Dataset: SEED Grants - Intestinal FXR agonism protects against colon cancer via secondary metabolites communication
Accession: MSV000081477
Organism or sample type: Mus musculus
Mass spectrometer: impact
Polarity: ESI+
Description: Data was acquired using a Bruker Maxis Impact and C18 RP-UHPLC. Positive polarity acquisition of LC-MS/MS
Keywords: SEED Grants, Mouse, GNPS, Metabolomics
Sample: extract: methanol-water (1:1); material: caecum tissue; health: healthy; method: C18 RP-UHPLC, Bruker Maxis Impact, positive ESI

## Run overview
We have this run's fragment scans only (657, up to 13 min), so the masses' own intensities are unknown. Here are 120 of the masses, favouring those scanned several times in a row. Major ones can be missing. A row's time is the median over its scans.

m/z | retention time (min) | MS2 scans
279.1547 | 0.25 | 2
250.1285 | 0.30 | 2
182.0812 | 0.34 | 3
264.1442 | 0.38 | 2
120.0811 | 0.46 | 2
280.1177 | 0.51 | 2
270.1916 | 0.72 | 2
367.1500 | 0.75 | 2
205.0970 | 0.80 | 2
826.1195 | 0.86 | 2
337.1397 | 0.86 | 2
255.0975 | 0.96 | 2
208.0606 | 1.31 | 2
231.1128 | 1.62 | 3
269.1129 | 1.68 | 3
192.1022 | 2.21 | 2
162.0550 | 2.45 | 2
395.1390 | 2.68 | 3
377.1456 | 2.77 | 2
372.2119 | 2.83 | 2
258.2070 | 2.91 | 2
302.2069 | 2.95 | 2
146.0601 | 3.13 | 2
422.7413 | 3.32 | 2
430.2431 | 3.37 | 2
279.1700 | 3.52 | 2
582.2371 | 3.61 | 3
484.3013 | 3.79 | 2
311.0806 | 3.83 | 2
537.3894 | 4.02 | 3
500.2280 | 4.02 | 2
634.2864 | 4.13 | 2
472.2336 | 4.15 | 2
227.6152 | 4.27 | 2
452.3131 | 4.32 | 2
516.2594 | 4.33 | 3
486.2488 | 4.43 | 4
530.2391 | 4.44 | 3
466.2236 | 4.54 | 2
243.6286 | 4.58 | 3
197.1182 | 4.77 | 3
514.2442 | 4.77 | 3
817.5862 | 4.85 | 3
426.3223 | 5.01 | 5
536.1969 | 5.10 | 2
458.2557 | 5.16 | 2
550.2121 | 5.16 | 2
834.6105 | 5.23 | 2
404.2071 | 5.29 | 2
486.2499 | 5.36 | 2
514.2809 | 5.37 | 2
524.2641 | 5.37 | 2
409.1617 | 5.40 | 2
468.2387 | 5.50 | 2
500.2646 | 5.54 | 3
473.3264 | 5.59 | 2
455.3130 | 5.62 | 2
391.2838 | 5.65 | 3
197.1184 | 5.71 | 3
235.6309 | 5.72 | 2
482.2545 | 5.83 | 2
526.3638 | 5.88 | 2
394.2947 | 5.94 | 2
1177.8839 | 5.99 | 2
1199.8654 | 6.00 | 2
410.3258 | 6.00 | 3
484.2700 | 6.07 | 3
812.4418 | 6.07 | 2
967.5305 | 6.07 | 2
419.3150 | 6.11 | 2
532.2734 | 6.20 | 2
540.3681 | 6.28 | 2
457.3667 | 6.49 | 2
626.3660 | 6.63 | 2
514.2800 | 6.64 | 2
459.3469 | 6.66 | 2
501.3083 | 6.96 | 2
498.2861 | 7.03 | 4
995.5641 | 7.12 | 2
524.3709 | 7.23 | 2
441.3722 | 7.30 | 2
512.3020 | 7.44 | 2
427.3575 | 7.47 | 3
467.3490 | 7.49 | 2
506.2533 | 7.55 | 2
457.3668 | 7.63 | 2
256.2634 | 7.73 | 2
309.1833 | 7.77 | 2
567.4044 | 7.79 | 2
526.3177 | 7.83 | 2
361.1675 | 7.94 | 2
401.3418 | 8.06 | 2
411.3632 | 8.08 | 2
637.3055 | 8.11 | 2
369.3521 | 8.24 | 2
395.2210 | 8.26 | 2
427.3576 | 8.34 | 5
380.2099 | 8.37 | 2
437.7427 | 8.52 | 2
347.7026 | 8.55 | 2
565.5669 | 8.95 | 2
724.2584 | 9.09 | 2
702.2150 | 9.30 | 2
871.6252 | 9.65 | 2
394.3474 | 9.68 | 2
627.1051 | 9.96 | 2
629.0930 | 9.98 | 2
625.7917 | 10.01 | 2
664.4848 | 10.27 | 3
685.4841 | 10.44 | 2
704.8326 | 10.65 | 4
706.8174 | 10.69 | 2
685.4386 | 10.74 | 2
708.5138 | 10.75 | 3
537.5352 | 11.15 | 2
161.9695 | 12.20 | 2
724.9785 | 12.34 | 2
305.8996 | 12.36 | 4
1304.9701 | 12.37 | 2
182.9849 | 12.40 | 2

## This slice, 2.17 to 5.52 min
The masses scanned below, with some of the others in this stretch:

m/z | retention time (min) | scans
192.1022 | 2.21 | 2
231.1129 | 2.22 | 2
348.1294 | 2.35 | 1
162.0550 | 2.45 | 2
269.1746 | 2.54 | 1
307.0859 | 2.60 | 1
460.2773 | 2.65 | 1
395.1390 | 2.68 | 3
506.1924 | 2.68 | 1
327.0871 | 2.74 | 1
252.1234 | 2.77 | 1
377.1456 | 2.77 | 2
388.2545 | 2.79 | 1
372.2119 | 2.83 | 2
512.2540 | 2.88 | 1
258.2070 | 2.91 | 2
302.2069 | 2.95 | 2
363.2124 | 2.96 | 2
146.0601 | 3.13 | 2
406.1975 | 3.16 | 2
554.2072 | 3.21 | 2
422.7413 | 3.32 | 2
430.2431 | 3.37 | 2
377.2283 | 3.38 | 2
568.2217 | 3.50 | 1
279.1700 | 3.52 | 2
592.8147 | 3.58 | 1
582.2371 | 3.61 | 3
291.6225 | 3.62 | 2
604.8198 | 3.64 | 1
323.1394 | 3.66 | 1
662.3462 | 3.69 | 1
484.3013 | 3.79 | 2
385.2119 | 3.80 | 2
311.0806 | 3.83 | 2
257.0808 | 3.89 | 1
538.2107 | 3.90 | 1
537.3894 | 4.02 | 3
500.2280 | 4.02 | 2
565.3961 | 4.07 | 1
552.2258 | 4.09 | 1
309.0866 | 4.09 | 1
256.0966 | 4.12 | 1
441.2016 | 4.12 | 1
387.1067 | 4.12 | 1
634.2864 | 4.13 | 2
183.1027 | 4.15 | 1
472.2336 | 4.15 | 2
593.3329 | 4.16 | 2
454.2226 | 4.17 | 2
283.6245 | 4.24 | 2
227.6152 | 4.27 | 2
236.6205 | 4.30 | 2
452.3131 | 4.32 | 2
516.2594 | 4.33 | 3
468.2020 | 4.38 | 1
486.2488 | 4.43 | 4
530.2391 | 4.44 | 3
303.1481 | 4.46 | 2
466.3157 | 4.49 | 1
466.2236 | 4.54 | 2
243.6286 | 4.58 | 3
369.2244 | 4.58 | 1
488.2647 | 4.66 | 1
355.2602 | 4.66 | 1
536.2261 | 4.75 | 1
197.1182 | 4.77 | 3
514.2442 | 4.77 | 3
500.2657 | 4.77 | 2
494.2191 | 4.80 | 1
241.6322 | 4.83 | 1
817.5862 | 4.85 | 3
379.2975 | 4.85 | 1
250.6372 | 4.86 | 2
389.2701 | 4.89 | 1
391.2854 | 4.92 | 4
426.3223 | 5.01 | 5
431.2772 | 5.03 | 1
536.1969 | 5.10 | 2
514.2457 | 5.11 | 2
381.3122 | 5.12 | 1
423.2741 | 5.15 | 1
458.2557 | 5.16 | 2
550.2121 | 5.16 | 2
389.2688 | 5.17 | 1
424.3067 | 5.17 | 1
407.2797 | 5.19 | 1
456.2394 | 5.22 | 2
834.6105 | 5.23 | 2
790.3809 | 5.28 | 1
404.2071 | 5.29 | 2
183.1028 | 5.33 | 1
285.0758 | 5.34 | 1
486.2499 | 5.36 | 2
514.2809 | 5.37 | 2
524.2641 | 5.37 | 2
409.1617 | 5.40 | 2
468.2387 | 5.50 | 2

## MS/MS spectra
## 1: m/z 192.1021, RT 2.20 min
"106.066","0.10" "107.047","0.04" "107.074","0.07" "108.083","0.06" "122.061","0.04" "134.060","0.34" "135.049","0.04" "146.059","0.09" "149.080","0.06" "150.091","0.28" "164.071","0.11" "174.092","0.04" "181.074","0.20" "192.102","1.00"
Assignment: The ion is C11H14NO2+. A better scan would help confirm this.
Annotated peaks:
- 107.074: C7H9N+•
- 122.061: C7H8NO+ loss of C4H6O
- 134.060: C8H8NO+ loss of C3H6O
- 150.091: C9H12NO+ loss of C2H2O
- 164.071: C9H10NO2+ loss of C2H4
- 174.092: C11H12NO+ loss of H2O
- 192.102: precursor

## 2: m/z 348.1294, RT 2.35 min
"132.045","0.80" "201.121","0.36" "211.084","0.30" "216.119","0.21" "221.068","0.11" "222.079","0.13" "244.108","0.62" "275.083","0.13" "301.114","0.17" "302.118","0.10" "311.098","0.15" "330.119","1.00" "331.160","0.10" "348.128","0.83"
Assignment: Losses from the precursor: H2O to 330.119.

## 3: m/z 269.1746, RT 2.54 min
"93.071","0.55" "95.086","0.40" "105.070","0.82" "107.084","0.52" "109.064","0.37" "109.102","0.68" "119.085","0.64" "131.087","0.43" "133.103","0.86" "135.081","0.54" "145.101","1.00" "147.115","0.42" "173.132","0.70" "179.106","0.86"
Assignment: Tentative composition C15H25O4+. A better scan would help confirm this.

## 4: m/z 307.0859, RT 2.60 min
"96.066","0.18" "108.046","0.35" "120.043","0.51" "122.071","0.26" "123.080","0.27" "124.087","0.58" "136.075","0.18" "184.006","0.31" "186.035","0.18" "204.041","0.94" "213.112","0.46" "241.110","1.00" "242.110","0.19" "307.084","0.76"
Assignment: Small ions: 122.071 C6H8N3+.

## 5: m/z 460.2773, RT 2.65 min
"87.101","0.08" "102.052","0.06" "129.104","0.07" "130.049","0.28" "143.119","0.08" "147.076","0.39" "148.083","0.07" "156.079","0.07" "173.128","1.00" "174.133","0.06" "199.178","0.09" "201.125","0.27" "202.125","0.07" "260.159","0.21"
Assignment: Tentative composition C20H38N5O7+. A better scan would help confirm this.
Annotated peaks:
- 143.119: C7H15N2O+
- 147.076: C5H11N2O3+
- 173.128: C8H17N2O2+

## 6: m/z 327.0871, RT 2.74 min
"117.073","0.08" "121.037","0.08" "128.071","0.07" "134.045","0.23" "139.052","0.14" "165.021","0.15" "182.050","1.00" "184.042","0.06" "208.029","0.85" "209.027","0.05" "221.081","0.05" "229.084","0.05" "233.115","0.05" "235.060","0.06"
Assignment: Likely formula C11H14N6O4S ([M+H]+, ion C11H15N6O4S+).
Candidates for C11H14N6O4S [M+H]+, with the chance of each:
- CSc1nc(NC(=O)NC(C(=O)O)C(C)O)c2[nH]cnc2n1, p=50%
- none of these, p=50%
Annotated peaks:
- 128.071: C6H10NO2+
- 165.021: C5H9O4S+
- 182.050: C6H8N5S+
- 208.029: C7H6N5OS+
- 229.084: C10H9N6O+
- 233.115: C10H13N6O+ loss of CH2O3S

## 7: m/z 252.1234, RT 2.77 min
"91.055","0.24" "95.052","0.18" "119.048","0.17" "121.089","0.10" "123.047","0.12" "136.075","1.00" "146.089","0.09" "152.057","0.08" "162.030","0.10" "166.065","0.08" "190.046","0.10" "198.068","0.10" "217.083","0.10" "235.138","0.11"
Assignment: The ion is C13H18NO4+.

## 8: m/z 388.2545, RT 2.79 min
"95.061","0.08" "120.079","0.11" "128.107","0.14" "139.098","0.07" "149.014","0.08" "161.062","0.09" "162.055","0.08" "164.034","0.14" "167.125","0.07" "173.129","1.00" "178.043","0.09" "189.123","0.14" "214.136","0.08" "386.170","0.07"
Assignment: Small ions: 139.098 C6H11N4+, 128.107 C7H14NO+, 95.061 C5H7N2+.

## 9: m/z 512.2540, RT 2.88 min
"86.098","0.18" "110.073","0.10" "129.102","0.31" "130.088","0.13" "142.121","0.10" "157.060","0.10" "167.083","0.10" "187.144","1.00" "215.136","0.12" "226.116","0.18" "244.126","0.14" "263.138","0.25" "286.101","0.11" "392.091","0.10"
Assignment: Small ions: 157.060 C6H9N2O3+, 129.102 C6H13N2O+.

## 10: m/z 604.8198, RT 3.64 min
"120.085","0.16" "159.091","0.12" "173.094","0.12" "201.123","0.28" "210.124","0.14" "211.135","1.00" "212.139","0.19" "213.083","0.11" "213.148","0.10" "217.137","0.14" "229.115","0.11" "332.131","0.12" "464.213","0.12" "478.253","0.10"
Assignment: Unassigned.

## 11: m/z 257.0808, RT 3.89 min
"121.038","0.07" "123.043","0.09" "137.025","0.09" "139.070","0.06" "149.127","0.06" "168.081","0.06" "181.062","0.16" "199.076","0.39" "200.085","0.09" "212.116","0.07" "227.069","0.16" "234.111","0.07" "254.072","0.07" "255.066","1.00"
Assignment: Tentative composition C15H13O4+.

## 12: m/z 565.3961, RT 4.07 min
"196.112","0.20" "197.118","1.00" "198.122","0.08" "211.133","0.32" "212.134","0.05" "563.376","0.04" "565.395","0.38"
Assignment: [M+H]+ of C30H52N4O6; probably Arg-CA, CC(CCC(=O)NC(CCCNC(=N)N)C(=O)O)C1CCC2C3C(O)CC4CC(O)CCC4(C)C3CC(O)C12C or a near isomer. Likely class: Steroids and steroid derivatives. A better scan would help confirm this.
Annotated peaks:
- 196.112: C14H14N+
- 197.118: C11H17O3+
- 211.133: C12H19O3+
- 565.395: precursor

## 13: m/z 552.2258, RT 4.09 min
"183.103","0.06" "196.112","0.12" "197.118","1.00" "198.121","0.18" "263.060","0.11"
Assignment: Tentative composition C23H38NO14+. A better scan would help confirm this.

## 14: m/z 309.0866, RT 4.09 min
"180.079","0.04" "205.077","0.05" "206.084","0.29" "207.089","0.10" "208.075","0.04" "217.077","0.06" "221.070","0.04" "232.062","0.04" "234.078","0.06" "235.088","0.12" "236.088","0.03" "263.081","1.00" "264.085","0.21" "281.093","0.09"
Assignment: Likely Flazin, O=C(O)c1cc2c([nH]c3ccccc32)c(-c2ccc(CO)o2)n1 (C17H12N2O4, [M+H]+). Likely class: Harmala alkaloids.
Candidates for C17H12N2O4 [M+H]+, with the chance of each:
- Flazin, O=C(O)c1cc2c([nH]c3ccccc32)c(-c2ccc(CO)o2)n1, p=81%
- none of these, p=19%
Annotated peaks:
- 205.077: C14H9N2+
- 206.084: C14H10N2+•
- 208.075: C14H10NO+
- 221.070: C14H9N2O+ loss of C3H4O3
- 263.081: C16H11N2O2+ loss of CH2O2
- 281.093: C16H13N2O3+ loss of CO

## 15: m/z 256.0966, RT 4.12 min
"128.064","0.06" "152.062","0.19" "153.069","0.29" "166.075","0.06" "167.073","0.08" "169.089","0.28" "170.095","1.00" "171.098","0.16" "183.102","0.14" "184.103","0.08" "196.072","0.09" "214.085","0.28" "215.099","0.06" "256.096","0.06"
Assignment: Tentative composition C15H14NO3+. A better scan would help confirm this.

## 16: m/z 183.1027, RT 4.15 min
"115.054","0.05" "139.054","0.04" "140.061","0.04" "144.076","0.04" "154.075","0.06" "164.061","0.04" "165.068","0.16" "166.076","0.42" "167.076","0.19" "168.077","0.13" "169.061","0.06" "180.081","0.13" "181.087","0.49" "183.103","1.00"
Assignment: Losses from the precursor: NH3 to 166.076. Small ions: 115.054 C9H7+.

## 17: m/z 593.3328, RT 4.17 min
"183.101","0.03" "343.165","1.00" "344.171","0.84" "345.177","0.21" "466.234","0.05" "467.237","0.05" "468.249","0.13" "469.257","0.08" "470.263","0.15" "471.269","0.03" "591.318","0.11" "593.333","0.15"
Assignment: Likely formula C33H44N4O6 ([M+H]+, ion C33H45N4O6+). Likely class: Tetrapyrroles and derivatives.
Candidates for C33H44N4O6 [M+H]+, with the chance of each:
- CCC1=C(C)C(=O)NC1CC1=NC(=Cc2[nH]c(CC3NC(=O)C(CC)C3C)c(C)c2CCC(=O)O)C(CCC(=O)O)=C1C (in silico), p=12%
- CCC=C(C)C(Cc1[nH]c(C=C2N=C(CC3NC(=O)C(C)=C3CC)C(C)=C2CCC(=O)O)c(CCC(=O)O)c1C)NC=O, p=4%
- none of these, p=84%
Annotated peaks:
- 343.165: C19H23N2O4+
- 344.171: C14H24N4O6+•
- 345.177: C14H25N4O6+
- 466.234: C26H32N3O5+
- 468.249: C26H34N3O5+
- 593.333: precursor

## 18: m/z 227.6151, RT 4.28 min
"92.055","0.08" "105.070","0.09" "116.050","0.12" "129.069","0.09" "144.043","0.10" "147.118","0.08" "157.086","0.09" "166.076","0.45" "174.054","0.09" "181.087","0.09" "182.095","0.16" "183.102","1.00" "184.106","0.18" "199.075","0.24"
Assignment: No annotation.

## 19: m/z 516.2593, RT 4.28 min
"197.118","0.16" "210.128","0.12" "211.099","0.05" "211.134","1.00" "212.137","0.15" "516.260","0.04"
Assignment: Tentative composition C28H38NO8+. A better scan would help confirm this.
Annotated peaks:
- 197.118: C11H17O3+
- 210.128: C15H16N+
- 211.134: C12H19O3+
- 516.260: precursor

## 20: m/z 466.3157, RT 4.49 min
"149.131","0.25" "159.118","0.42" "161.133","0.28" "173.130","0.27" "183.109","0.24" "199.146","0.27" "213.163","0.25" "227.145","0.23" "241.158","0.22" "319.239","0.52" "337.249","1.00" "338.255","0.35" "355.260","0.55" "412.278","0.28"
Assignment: The ion is C26H44NO6+. A better scan would help confirm this.

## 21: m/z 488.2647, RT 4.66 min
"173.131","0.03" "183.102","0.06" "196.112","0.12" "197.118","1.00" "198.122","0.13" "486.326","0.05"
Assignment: Tentative composition C27H38NO7+. A better scan would help confirm this.

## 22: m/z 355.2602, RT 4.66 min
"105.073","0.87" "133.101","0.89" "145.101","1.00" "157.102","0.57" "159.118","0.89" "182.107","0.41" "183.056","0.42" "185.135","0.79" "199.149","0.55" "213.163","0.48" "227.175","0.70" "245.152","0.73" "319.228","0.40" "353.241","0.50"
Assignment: Tentative composition C22H36NaO2+.

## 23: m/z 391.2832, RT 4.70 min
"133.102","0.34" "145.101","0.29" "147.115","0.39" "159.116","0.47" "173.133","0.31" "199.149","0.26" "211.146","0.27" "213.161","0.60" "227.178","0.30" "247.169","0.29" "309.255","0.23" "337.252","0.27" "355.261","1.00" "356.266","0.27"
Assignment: The ion is C24H39O4+. A better scan would help confirm this.

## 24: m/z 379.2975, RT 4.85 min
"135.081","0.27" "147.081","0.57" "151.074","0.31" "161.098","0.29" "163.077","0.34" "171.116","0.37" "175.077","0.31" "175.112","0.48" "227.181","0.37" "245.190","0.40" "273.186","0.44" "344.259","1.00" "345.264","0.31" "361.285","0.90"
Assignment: Small ions: 171.116 C13H15+, 135.081 C9H11O+.

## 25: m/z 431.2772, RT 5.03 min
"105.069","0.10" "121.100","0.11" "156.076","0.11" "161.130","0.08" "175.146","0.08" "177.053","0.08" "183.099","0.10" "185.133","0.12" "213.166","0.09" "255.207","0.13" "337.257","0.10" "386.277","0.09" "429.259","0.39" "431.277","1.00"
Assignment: The ion is C24H40NaO5+. A better scan would help confirm this.

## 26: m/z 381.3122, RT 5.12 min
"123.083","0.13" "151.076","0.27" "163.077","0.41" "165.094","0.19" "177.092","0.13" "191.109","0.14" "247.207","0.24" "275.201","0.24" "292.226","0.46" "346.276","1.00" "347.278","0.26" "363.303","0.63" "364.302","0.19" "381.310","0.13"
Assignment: Tentative composition C22H41N2O3+. A better scan would help confirm this.

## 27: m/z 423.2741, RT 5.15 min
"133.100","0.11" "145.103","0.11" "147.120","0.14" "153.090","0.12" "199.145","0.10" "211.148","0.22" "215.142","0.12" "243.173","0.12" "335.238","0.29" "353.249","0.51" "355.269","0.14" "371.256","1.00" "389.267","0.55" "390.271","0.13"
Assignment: The ion is C24H39O6+. A better scan would help confirm this.

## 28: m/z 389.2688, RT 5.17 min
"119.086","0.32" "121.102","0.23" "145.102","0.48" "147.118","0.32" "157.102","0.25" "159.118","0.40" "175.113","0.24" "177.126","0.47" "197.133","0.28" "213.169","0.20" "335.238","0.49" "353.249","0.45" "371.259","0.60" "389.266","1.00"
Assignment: Losses from the precursor: H2O to 371.259, 2 H2O to 353.249, 3 H2O to 335.238. Small ions: 159.118 C12H15+, 157.102 C12H13+, 119.086 C9H11+.

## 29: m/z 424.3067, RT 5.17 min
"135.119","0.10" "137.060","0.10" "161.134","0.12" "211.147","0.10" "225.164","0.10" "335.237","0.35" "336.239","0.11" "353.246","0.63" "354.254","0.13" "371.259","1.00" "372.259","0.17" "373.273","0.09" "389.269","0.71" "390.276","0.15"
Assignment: [M+NH4]+ of C24H38O5; probably CC(CCC(=O)O)C1CCC2C3C(=O)C(O)C4CC(O)CCC4(C)C3CCC12C or a near isomer. Likely class: Steroids and steroid derivatives.
Candidates for C24H38O5 [M+NH4]+, with the chance of each:
- CC(CCC(=O)O)C1CCC2C3C(=O)C(O)C4CC(O)CCC4(C)C3CCC12C, p=14%
- none of these, p=86%
Annotated peaks:
- 137.060: C8H9O2+
- 211.147: C16H19+
- 225.164: C17H21+
- 335.237: C24H31O+
- 354.254: C24H34O2+•
- 371.259: C24H35O3+ loss of 2 H2O + NH3
- 389.269: C24H37O4+ loss of H2O + NH3
- 390.276: C24H38O4+•

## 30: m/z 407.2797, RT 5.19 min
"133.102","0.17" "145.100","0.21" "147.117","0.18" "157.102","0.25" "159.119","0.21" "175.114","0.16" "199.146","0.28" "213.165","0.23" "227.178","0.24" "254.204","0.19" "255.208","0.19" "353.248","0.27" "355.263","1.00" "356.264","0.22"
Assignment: Elutes with scan 29, and the two masses fit one molecule, C24H38O5, as [M+NH4]+ there and [M+H]+ here. So this ion is probably C24H39O5+.

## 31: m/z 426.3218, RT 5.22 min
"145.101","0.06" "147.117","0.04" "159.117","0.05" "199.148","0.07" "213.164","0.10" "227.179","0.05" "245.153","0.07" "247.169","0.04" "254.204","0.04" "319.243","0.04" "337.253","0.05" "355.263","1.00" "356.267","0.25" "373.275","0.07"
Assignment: Level 3: C24H40O5 | [M+NH4]+ | cholic acid or isomer | CC(CCC(=O)O)C1CCC2C3C(O)CC4CC(O)CCC4(C)C3CC(O)C12C. (Lipids and lipid-like molecules / Steroids and steroid derivatives).
Annotated peaks:
- 145.101: C11H13+
- 147.117: C11H15+
- 159.117: C12H15+
- 199.148: C15H19+
- 213.164: C16H21+
- 227.179: C17H23+
- 337.253: C24H33O+
- 355.263: C24H35O2+

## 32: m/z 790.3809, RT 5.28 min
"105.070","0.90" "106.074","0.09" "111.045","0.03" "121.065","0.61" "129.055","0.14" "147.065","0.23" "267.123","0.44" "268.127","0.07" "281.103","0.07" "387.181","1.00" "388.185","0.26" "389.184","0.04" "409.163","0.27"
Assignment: Tentative composition C44H56NO12+. Another ion of the same compound would help confirm this.
Annotated peaks:
- 105.070: C8H9+
- 121.065: C8H9O+
- 129.055: C6H9O3+
- 147.065: C6H11O4+
- 267.123: C14H19O5+
- 281.103: C14H17O6+
- 387.181: C22H27O6+
- 409.163: C24H25O6+

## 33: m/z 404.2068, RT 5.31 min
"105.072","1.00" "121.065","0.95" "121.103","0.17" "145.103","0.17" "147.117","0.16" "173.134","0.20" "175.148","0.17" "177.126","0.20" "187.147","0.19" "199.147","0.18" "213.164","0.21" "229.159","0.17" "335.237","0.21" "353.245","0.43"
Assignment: Tentative composition C22H30NO6+. A better scan would help confirm this.

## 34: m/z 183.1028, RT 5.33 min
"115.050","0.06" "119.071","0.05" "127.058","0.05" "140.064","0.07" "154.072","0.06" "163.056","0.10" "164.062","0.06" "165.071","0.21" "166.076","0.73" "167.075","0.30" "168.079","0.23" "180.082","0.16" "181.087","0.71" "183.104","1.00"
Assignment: Losses from the precursor: NH3 to 166.076.

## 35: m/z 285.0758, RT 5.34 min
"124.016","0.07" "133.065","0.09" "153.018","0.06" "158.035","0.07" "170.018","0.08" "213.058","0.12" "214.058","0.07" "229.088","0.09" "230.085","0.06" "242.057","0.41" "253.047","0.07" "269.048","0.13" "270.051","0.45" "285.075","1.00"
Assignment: The ion is C16H13O5+.

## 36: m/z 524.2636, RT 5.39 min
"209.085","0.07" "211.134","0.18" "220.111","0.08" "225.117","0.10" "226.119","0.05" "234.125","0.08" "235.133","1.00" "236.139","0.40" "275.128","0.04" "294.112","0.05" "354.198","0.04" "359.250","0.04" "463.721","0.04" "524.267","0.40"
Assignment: Tentative composition C30H38NO7+.
Annotated peaks:
- 211.134: C12H19O3+
- 235.133: C14H19O3+
- 275.128: C16H19O4+
- 294.112: C18H16NO3+
- 524.267: precursor

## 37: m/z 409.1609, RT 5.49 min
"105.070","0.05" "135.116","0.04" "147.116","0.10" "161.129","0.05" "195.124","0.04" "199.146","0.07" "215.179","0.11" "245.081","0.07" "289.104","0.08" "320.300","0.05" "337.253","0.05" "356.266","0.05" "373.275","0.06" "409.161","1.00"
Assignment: Tentative composition C22H26NaO6+. A better scan would help confirm this.

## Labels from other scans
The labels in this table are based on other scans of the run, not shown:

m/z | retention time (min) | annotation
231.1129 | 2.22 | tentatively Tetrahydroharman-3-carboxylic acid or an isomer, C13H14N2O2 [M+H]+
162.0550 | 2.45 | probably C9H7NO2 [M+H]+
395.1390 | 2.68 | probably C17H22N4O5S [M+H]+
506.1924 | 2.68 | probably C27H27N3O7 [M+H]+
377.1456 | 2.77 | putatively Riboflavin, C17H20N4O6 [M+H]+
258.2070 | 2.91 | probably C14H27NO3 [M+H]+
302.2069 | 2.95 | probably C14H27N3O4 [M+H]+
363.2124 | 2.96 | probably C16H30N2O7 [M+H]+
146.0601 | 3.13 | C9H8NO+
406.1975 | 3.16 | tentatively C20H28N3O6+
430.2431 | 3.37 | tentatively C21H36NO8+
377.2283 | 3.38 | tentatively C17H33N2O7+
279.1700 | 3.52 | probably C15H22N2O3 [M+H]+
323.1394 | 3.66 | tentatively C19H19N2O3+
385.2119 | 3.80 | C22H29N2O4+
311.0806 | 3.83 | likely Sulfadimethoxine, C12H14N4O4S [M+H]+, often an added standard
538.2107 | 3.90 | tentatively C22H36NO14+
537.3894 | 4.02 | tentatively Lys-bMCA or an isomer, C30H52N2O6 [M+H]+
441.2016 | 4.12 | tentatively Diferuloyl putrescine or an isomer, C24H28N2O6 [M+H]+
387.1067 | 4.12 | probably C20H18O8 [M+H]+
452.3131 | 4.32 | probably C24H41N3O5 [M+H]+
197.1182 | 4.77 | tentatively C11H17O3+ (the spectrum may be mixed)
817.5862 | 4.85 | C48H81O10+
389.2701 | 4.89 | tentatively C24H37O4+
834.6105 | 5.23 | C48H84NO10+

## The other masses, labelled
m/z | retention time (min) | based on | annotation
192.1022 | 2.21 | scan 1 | probably C11H14NO2+
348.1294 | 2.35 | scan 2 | unknown
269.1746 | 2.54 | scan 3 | tentatively C15H25O4+
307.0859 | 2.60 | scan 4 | unknown
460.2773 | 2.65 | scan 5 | tentatively C20H38N5O7+
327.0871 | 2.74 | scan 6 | probably C11H14N6O4S [M+H]+
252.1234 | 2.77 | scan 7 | probably C13H18NO4+
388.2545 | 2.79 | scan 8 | unknown
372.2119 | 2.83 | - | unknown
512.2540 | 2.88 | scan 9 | unknown
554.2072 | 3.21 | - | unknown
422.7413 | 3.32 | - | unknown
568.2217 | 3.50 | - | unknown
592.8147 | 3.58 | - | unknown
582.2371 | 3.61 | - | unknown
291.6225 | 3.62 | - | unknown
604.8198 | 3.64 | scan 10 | unknown
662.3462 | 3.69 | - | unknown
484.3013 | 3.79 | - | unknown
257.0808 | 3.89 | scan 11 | tentatively C15H13O4+
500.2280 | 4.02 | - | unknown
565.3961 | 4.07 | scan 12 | likely Arg-CA or an isomer, C30H52N4O6 [M+H]+
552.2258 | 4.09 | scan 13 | tentatively C23H38NO14+
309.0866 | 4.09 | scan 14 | likely Flazin, C17H12N2O4 [M+H]+
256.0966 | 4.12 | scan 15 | tentatively C15H14NO3+
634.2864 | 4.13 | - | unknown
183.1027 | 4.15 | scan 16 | unknown
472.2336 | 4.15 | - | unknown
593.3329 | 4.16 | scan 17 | probably C33H44N4O6 [M+H]+
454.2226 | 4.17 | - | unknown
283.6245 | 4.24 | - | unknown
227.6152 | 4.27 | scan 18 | unknown
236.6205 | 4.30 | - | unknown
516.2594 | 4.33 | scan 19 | tentatively C28H38NO8+
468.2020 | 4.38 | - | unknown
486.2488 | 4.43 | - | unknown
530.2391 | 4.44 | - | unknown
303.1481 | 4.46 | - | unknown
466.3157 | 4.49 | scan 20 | probably C26H44NO6+
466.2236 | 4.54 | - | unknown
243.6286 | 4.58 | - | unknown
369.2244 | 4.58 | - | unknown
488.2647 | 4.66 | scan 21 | tentatively C27H38NO7+
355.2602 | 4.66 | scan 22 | tentatively C22H36NaO2+
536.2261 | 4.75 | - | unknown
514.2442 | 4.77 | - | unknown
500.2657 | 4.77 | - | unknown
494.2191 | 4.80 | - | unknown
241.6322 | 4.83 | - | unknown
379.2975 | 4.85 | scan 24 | unknown
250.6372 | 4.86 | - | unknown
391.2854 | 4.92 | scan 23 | probably C24H39O4+
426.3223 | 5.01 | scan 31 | tentatively cholic acid or an isomer, C24H40O5 [M+NH4]+
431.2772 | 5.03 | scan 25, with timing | probably [M+Na]+ of the molecule that gives 426.3223 (tentatively cholic acid or an isomer)
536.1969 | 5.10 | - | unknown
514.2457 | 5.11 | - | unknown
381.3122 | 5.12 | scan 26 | tentatively C22H41N2O3+
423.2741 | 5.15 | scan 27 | probably C24H39O6+
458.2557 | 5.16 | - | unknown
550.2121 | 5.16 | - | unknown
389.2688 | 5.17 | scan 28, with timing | probably [M+H-H2O]+ of the molecule that gives 424.3067 (C24H38O5)
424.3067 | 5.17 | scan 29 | likely CC(CCC(=O)O)C1CCC2C3C(=O)C(O)C4CC(O)CCC4(C)C3CCC12C or an isomer, C24H38O5 [M+NH4]+
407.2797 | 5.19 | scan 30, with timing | probably [M+H]+ of the molecule that gives 424.3067 (C24H38O5)
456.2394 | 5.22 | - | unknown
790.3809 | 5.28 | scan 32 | tentatively C44H56NO12+
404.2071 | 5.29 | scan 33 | tentatively C22H30NO6+
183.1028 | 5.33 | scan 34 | unknown
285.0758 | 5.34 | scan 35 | probably C16H13O5+
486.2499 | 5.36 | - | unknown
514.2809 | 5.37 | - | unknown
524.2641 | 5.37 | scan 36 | tentatively C30H38NO7+
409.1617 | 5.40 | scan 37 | tentatively C22H26NaO6+
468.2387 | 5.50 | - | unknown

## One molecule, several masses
- At 5.01 min, 2 masses probably come from one molecule, tentatively cholic acid or an isomer (C24H40O5): 426.3223 [M+NH4]+ and 431.2772 [M+Na]+.
- At 5.17 min, 3 masses probably come from one molecule, likely CC(CCC(=O)O)C1CCC2C3C(=O)C(O)C4CC(O)CCC4(C)C3CCC12C or an isomer (C24H38O5): 424.3067 [M+NH4]+, 407.2797 [M+H]+ and 389.2688 [M+H-H2O]+.